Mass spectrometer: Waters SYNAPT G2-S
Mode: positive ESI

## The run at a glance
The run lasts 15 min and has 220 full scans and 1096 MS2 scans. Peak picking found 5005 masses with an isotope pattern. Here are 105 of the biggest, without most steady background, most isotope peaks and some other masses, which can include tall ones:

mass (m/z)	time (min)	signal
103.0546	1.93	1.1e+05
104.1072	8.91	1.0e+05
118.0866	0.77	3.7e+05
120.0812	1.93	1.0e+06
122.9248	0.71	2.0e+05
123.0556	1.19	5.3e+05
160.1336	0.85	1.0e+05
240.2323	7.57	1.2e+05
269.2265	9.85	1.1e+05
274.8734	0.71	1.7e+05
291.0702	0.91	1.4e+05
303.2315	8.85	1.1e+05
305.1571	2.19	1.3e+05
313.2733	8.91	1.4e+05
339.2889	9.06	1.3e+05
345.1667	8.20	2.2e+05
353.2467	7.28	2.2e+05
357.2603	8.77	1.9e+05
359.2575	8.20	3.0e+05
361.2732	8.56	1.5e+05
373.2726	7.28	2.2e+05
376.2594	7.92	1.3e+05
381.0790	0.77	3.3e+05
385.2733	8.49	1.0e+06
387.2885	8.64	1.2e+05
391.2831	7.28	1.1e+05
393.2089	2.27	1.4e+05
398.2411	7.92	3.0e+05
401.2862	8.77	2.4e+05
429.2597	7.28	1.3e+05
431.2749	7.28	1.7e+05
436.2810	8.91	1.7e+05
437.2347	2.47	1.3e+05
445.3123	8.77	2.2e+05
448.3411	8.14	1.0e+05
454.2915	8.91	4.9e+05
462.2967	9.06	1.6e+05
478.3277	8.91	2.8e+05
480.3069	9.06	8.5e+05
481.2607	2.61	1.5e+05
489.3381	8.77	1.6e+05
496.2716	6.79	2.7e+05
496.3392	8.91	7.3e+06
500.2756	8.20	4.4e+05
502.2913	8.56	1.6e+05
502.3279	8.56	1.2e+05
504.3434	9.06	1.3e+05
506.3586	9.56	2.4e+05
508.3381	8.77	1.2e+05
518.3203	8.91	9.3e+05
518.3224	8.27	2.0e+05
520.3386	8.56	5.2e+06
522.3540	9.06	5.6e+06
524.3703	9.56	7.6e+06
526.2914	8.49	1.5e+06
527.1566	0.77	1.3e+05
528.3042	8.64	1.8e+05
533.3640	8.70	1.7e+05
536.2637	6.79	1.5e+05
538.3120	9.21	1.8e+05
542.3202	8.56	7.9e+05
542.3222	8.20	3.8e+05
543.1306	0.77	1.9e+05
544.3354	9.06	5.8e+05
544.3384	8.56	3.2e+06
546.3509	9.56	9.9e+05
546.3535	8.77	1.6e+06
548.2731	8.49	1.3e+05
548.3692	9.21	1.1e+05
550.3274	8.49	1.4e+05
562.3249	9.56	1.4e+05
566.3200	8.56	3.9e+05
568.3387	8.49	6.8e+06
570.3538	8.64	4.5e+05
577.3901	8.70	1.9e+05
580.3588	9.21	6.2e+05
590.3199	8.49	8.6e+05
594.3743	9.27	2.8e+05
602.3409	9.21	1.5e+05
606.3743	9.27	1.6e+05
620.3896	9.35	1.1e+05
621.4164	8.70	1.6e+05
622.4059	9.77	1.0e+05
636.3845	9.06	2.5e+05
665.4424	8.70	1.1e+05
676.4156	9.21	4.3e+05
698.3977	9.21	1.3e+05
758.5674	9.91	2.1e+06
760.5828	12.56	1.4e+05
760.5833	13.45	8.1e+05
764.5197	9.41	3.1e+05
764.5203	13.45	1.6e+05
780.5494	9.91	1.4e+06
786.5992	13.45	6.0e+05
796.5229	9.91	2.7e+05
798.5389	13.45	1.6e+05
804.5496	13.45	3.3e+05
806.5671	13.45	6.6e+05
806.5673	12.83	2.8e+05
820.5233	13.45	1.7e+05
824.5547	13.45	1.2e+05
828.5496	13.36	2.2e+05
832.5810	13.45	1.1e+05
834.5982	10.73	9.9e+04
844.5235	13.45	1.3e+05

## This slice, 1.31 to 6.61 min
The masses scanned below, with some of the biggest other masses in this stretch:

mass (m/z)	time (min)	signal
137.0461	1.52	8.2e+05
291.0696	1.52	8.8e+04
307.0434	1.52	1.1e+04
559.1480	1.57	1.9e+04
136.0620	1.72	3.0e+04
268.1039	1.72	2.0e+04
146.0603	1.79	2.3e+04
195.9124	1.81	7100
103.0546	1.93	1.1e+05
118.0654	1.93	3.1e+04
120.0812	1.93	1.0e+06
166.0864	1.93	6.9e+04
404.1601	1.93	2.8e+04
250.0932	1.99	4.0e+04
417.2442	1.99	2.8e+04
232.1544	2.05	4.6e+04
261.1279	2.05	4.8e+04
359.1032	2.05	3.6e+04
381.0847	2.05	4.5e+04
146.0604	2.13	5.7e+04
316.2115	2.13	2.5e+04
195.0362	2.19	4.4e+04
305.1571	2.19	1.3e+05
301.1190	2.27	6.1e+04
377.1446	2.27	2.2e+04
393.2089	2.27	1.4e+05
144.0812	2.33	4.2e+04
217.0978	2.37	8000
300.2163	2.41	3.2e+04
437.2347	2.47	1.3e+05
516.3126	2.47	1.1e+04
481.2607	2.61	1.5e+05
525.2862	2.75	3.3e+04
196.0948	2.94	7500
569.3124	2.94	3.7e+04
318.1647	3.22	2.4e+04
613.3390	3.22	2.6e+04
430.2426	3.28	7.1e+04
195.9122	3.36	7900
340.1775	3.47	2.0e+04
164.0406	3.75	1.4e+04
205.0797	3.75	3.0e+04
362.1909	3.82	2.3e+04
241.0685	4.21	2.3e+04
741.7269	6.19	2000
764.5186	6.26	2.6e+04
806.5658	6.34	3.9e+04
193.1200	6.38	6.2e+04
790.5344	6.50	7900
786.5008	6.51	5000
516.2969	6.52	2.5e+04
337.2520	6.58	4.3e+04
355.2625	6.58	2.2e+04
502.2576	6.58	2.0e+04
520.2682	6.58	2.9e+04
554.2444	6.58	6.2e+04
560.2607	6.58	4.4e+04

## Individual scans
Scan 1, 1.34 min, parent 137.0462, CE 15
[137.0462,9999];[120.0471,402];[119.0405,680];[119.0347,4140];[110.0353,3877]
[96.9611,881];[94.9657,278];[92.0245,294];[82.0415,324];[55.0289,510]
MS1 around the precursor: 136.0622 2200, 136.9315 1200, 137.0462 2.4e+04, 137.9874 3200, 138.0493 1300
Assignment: Likely formula C5H4N4O ([M+H]+, ion C5H5N4O+).
Peaks:
- 55.0289 C2H3N2+ (C3H2N2O lost)
- 92.0245 C4H2N3+ (CH3NO lost)
- 110.0353 C4H4N3O+ (HCN lost)
- 119.0347 C5H3N4+ (H2O lost)
- 137.0462 C5H5N4O+ (precursor)

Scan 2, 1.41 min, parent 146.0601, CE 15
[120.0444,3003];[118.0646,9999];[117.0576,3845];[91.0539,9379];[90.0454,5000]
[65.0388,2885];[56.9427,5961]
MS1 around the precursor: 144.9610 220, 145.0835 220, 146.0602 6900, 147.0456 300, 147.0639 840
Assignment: The ion is C9H8NO+.
Peaks:
- 65.0388 C5H5+ (C4H3NO lost)
- 91.0539 C7H7+ (C2HNO lost)
- 117.0576 C8H7N+•
- 118.0646 C8H8N+ (CO lost)
- 120.0444 C7H6NO+ (C2H2 lost)

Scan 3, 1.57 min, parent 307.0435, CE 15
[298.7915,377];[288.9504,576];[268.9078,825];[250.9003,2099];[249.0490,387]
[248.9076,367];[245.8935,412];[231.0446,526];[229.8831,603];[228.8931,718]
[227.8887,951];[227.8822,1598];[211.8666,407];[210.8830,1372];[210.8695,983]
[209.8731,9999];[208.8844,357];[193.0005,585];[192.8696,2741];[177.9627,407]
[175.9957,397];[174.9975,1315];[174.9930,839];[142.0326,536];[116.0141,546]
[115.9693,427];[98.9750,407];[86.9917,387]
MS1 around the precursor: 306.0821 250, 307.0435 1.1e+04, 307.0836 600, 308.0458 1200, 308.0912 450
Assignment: The ion is C10H12KN4O5+. Another ion of the same compound would help confirm this. Much of the strong signal is not assigned to this ion.

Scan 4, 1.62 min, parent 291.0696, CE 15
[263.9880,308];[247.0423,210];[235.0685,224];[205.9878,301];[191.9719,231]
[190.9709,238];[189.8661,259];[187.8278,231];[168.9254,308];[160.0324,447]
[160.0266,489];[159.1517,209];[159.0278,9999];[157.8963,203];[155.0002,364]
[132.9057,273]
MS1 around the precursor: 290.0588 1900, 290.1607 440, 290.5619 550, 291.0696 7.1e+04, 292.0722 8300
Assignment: Likely Inosine, O=c1nc[nH]c2c1ncn2C1OC(CO)C(O)C1O (C10H12N4O5, [M+Na]+). Another ion of the same compound would help confirm this.
Peaks:
- 159.0278 C5H4N4NaO+

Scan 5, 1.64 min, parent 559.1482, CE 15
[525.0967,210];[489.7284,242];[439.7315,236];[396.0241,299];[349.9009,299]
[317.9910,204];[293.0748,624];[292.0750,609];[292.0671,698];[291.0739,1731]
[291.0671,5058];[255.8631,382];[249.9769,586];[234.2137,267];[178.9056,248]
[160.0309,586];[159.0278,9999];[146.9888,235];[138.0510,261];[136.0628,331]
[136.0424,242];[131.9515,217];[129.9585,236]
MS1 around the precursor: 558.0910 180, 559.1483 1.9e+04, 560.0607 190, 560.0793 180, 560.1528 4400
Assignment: The ion is C20H24N8NaO10+.

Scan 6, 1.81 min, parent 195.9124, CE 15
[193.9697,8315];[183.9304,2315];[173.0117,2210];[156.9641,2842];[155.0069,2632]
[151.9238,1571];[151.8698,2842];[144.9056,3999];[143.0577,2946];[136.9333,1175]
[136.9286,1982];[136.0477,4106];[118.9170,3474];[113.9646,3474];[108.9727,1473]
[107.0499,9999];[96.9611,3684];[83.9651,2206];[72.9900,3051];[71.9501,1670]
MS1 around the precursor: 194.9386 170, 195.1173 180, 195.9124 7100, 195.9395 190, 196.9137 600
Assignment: Neutral losses: CO2 to 151.9238.

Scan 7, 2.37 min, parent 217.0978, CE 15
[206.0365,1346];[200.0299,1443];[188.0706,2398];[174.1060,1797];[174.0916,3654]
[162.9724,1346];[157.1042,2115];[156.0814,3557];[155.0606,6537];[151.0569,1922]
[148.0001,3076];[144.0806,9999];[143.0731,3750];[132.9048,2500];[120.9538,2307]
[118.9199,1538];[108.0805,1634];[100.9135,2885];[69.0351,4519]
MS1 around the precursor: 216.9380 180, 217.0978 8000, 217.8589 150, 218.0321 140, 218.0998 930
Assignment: Unassigned.

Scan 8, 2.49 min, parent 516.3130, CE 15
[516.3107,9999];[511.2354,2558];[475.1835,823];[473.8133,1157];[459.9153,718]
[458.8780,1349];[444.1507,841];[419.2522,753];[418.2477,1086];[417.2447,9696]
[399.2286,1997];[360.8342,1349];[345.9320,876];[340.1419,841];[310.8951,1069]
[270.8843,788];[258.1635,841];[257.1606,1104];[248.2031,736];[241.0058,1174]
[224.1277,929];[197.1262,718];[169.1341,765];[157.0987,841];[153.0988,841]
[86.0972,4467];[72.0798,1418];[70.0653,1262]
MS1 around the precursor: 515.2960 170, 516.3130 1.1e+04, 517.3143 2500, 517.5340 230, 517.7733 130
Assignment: Not annotated.

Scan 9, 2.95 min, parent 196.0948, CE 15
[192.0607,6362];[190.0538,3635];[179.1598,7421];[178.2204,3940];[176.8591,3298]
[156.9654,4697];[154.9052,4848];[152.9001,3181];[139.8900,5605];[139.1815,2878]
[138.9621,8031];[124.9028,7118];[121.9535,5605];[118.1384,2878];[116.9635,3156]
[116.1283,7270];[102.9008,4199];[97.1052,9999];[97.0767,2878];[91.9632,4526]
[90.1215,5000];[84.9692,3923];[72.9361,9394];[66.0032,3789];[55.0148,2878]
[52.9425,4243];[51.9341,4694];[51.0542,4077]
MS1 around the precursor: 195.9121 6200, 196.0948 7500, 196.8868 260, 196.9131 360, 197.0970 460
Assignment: Neutral losses: HPO3 to 116.1283. The spectrum may be mixed.

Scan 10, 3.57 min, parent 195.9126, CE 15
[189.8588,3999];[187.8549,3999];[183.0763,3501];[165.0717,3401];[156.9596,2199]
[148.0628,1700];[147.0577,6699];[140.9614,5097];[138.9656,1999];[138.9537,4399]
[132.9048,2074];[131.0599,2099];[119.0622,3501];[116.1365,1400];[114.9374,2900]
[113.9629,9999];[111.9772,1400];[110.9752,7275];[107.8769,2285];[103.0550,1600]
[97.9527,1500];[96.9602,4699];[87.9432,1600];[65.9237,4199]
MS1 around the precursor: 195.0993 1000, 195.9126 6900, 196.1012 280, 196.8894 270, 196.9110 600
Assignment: Unknown.

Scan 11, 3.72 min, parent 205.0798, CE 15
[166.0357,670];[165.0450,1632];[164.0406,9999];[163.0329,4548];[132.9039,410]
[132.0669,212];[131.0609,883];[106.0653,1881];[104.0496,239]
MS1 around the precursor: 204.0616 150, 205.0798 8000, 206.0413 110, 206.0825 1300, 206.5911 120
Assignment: Likely formula C11H12N2S ([M+H]+, ion C11H13N2S+).
Possible structures for C11H12N2S [M+H]+ (probability):
- 0.38 6-methyl-2-prop-2-enylsulfanyl-1H-benzimidazole, C=CCSc1nc2ccc(C)cc2[nH]1
- 0.04 4-methyl-2-prop-2-enylsulfanyl-1H-benzimidazole, C=CCSc1nc2c(C)cccc2[nH]1
- 0.58 something else
Peaks:
- 106.0653 C7H8N+ (C4H5NS lost)
- 131.0609 C8H7N2+ (C3H6S lost)
- 163.0329 C8H7N2S+ (C3H6 lost)
- 164.0406 C8H8N2S+•

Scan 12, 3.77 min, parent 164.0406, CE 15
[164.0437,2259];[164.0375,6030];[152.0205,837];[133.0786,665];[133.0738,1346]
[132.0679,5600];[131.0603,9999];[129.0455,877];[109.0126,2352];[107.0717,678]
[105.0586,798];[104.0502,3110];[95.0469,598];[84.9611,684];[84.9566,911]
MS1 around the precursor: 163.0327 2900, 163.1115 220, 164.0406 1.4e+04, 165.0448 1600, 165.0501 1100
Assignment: Appears at about the same time as scan 11, which has this ion among its fragments, so it may be a piece broken off in the ion source. Going by this scan only: No confident match or formula.

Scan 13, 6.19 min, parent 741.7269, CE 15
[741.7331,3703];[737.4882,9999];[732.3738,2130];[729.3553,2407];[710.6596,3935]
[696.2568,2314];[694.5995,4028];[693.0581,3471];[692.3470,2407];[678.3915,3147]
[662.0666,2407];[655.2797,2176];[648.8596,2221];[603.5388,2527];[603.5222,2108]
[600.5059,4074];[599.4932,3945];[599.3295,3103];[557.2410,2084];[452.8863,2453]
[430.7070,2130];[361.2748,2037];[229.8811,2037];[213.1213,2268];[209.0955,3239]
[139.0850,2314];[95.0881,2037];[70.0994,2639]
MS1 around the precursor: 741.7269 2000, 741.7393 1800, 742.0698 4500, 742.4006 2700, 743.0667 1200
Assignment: Not annotated. The spectrum may be mixed.

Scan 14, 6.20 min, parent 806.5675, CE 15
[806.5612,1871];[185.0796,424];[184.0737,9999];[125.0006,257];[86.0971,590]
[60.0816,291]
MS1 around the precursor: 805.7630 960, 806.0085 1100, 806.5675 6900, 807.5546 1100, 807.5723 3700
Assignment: [M+H]+ of PC 38:6, C46H80NO8P.
Peaks:
- 86.0971 C5H12N+
- 184.0737 C5H15NO4P+

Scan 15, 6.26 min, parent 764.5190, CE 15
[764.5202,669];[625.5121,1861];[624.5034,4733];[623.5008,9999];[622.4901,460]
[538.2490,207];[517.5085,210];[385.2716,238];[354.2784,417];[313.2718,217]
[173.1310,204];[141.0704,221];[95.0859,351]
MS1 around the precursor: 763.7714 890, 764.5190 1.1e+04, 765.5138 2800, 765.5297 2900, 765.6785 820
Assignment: Level 3: PE 38:6 | C43H74NO8P | [M+H]+.

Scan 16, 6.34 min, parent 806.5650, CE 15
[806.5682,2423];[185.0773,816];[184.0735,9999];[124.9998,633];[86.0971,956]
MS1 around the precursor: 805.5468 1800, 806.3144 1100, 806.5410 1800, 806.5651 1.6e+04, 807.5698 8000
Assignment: [M+H]+ of PC 38:6, C46H80NO8P.
Peaks:
- 86.0971 C5H12N+
- 124.9998 C2H6O4P+
- 184.0735 C5H15NO4P+
- 806.5682 C46H81NO8P+ (precursor)

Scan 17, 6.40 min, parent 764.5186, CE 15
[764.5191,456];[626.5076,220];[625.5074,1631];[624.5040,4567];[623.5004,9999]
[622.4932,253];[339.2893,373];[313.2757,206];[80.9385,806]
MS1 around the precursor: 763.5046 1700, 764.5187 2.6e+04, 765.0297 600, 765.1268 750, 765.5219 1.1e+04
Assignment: [M+H]+ of PE 38:6, C43H74NO8P (rule-based lipid annotation).

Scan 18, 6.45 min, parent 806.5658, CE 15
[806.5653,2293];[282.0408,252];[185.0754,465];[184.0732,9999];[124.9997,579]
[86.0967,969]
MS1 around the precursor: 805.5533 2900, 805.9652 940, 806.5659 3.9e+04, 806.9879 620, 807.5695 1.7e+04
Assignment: Level 3: PC 38:6 | C46H80NO8P | [M+H]+.
Peaks:
- 86.0967 C5H12N+
- 124.9997 C2H6O4P+
- 184.0732 C5H15NO4P+
- 806.5653 C46H81NO8P+ (precursor)

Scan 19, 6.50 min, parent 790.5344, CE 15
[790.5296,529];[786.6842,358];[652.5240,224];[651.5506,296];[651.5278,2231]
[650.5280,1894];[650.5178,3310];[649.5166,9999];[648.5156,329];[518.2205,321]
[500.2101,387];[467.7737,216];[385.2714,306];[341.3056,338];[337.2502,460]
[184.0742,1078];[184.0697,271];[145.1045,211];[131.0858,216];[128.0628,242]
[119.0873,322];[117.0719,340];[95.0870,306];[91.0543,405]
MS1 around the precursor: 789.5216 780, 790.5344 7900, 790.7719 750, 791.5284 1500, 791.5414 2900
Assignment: The ion is C45H77NO8P+.

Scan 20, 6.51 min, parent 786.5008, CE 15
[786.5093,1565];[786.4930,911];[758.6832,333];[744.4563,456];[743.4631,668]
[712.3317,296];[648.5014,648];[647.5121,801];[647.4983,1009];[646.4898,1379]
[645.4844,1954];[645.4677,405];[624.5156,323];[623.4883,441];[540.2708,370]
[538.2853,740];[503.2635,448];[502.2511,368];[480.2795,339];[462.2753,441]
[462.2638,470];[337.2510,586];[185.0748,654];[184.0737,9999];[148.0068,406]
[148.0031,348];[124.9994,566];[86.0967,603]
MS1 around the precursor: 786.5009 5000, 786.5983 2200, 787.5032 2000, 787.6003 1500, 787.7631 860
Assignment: Best ion formula, uncertain: C43H74NNaO8P+. Another ion of the same compound would help confirm this. The spectrum may be mixed.
Peaks:
- 86.0967 C5H12N+
- 645.4677 C39H66O5P+
- 743.4631 C41H69NaO8P+ (C2H5N lost)
- 744.4563 C40H68NNaO8P+ (C3H6 lost)
- 786.5093 C43H74NNaO8P+ (precursor)

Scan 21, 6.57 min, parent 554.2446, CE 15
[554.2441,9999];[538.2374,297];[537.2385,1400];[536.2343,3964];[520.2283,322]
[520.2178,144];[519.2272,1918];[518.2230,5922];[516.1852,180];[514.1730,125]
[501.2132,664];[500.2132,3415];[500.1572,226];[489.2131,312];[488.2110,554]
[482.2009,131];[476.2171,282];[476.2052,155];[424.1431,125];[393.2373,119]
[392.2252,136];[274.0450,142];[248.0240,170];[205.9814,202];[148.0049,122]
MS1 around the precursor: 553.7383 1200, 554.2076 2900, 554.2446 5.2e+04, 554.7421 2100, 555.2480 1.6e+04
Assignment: C30H34F2N3O5+ fits the precursor's mass; [M+H]+ of C30H33F2N3O5. Structure not assigned.
Peaks:
- 518.2230 C30H31FN2O5+•
- 536.2343 C30H32F2N3O4+ (H2O lost)
- 554.2441 C30H34F2N3O5+ (precursor)

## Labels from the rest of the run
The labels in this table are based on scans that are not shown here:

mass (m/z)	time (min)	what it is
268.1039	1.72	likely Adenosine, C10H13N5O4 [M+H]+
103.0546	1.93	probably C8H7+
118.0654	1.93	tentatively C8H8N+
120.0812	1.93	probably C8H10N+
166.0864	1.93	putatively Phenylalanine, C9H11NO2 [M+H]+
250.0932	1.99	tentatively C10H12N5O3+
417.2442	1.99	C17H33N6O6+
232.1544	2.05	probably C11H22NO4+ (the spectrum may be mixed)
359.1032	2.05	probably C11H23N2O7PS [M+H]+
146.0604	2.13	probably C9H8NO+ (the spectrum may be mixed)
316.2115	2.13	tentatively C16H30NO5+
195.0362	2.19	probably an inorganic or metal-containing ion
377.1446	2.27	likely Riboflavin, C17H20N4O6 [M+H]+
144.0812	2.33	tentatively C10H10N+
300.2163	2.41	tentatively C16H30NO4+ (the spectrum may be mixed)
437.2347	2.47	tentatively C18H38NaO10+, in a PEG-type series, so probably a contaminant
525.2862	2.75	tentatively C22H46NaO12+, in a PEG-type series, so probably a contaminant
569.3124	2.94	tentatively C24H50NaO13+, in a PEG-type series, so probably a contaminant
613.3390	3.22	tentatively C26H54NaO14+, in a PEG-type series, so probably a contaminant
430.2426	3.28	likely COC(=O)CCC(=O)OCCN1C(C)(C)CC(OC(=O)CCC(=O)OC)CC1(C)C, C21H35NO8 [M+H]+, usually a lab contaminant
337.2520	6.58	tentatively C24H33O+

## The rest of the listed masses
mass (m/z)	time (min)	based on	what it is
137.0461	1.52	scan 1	probably C5H4N4O [M+H]+
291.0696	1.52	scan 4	likely Inosine, C10H12N4O5 [M+Na]+
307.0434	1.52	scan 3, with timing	probably [M+K]+ of the molecule that gives 291.0696 (likely Inosine)
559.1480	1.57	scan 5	C20H24N8NaO10+
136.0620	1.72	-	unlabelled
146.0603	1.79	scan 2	C9H8NO+
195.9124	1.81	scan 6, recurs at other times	unlabelled (perhaps background, or a peak's tail)
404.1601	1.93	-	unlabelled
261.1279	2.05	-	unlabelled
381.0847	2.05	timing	probably [M+Na]+ of the molecule that gives 359.1032 (C11H23N2O7PS)
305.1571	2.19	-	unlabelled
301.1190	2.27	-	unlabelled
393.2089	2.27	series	probably an ethoxylated polymer, in a series with steps of C2H4O
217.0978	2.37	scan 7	unlabelled
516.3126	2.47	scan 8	unlabelled
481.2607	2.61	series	probably an ethoxylated polymer, in a series with steps of C2H4O
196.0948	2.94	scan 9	unlabelled
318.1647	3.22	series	probably an ethoxylated polymer, in a series with steps of C2H4O
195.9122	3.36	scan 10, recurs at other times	unlabelled (perhaps background, or a peak's tail)
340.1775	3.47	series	probably an ethoxylated polymer, in a series with steps of C2H4O
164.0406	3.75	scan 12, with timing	probably an in-source fragment of the molecule that gives 205.0797 (C11H12N2S)
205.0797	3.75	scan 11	probably C11H12N2S [M+H]+
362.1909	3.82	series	probably an ethoxylated polymer, in a series with steps of C2H4O
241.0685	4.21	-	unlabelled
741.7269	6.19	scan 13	unlabelled
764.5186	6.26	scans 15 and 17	PE 38:6, C43H74NO8P [M+H]+
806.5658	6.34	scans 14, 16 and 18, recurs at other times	PC 38:6, C46H80NO8P [M+H]+ (perhaps background, or a peak's tail)
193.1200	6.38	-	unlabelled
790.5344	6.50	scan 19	probably C45H77NO8P+
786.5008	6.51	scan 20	tentatively C43H74NNaO8P+ (the spectrum may be mixed)
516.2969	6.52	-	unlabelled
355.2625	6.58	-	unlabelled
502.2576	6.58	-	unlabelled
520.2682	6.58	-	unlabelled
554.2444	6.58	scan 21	probably C30H33F2N3O5 [M+H]+
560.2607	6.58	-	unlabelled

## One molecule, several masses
- At 1.52 min, 2 masses probably come from one molecule, likely Inosine (C10H12N4O5): 291.0696 [M+Na]+ and 307.0434 [M+K]+.
- At 2.05 min, 2 masses probably come from one molecule, C11H23N2O7PS: 359.1032 [M+H]+ and 381.0847 [M+Na]+.
- At 3.75 min, 2 masses probably come from one molecule, C11H12N2S: 205.0797 [M+H]+ and 164.0406 fragment.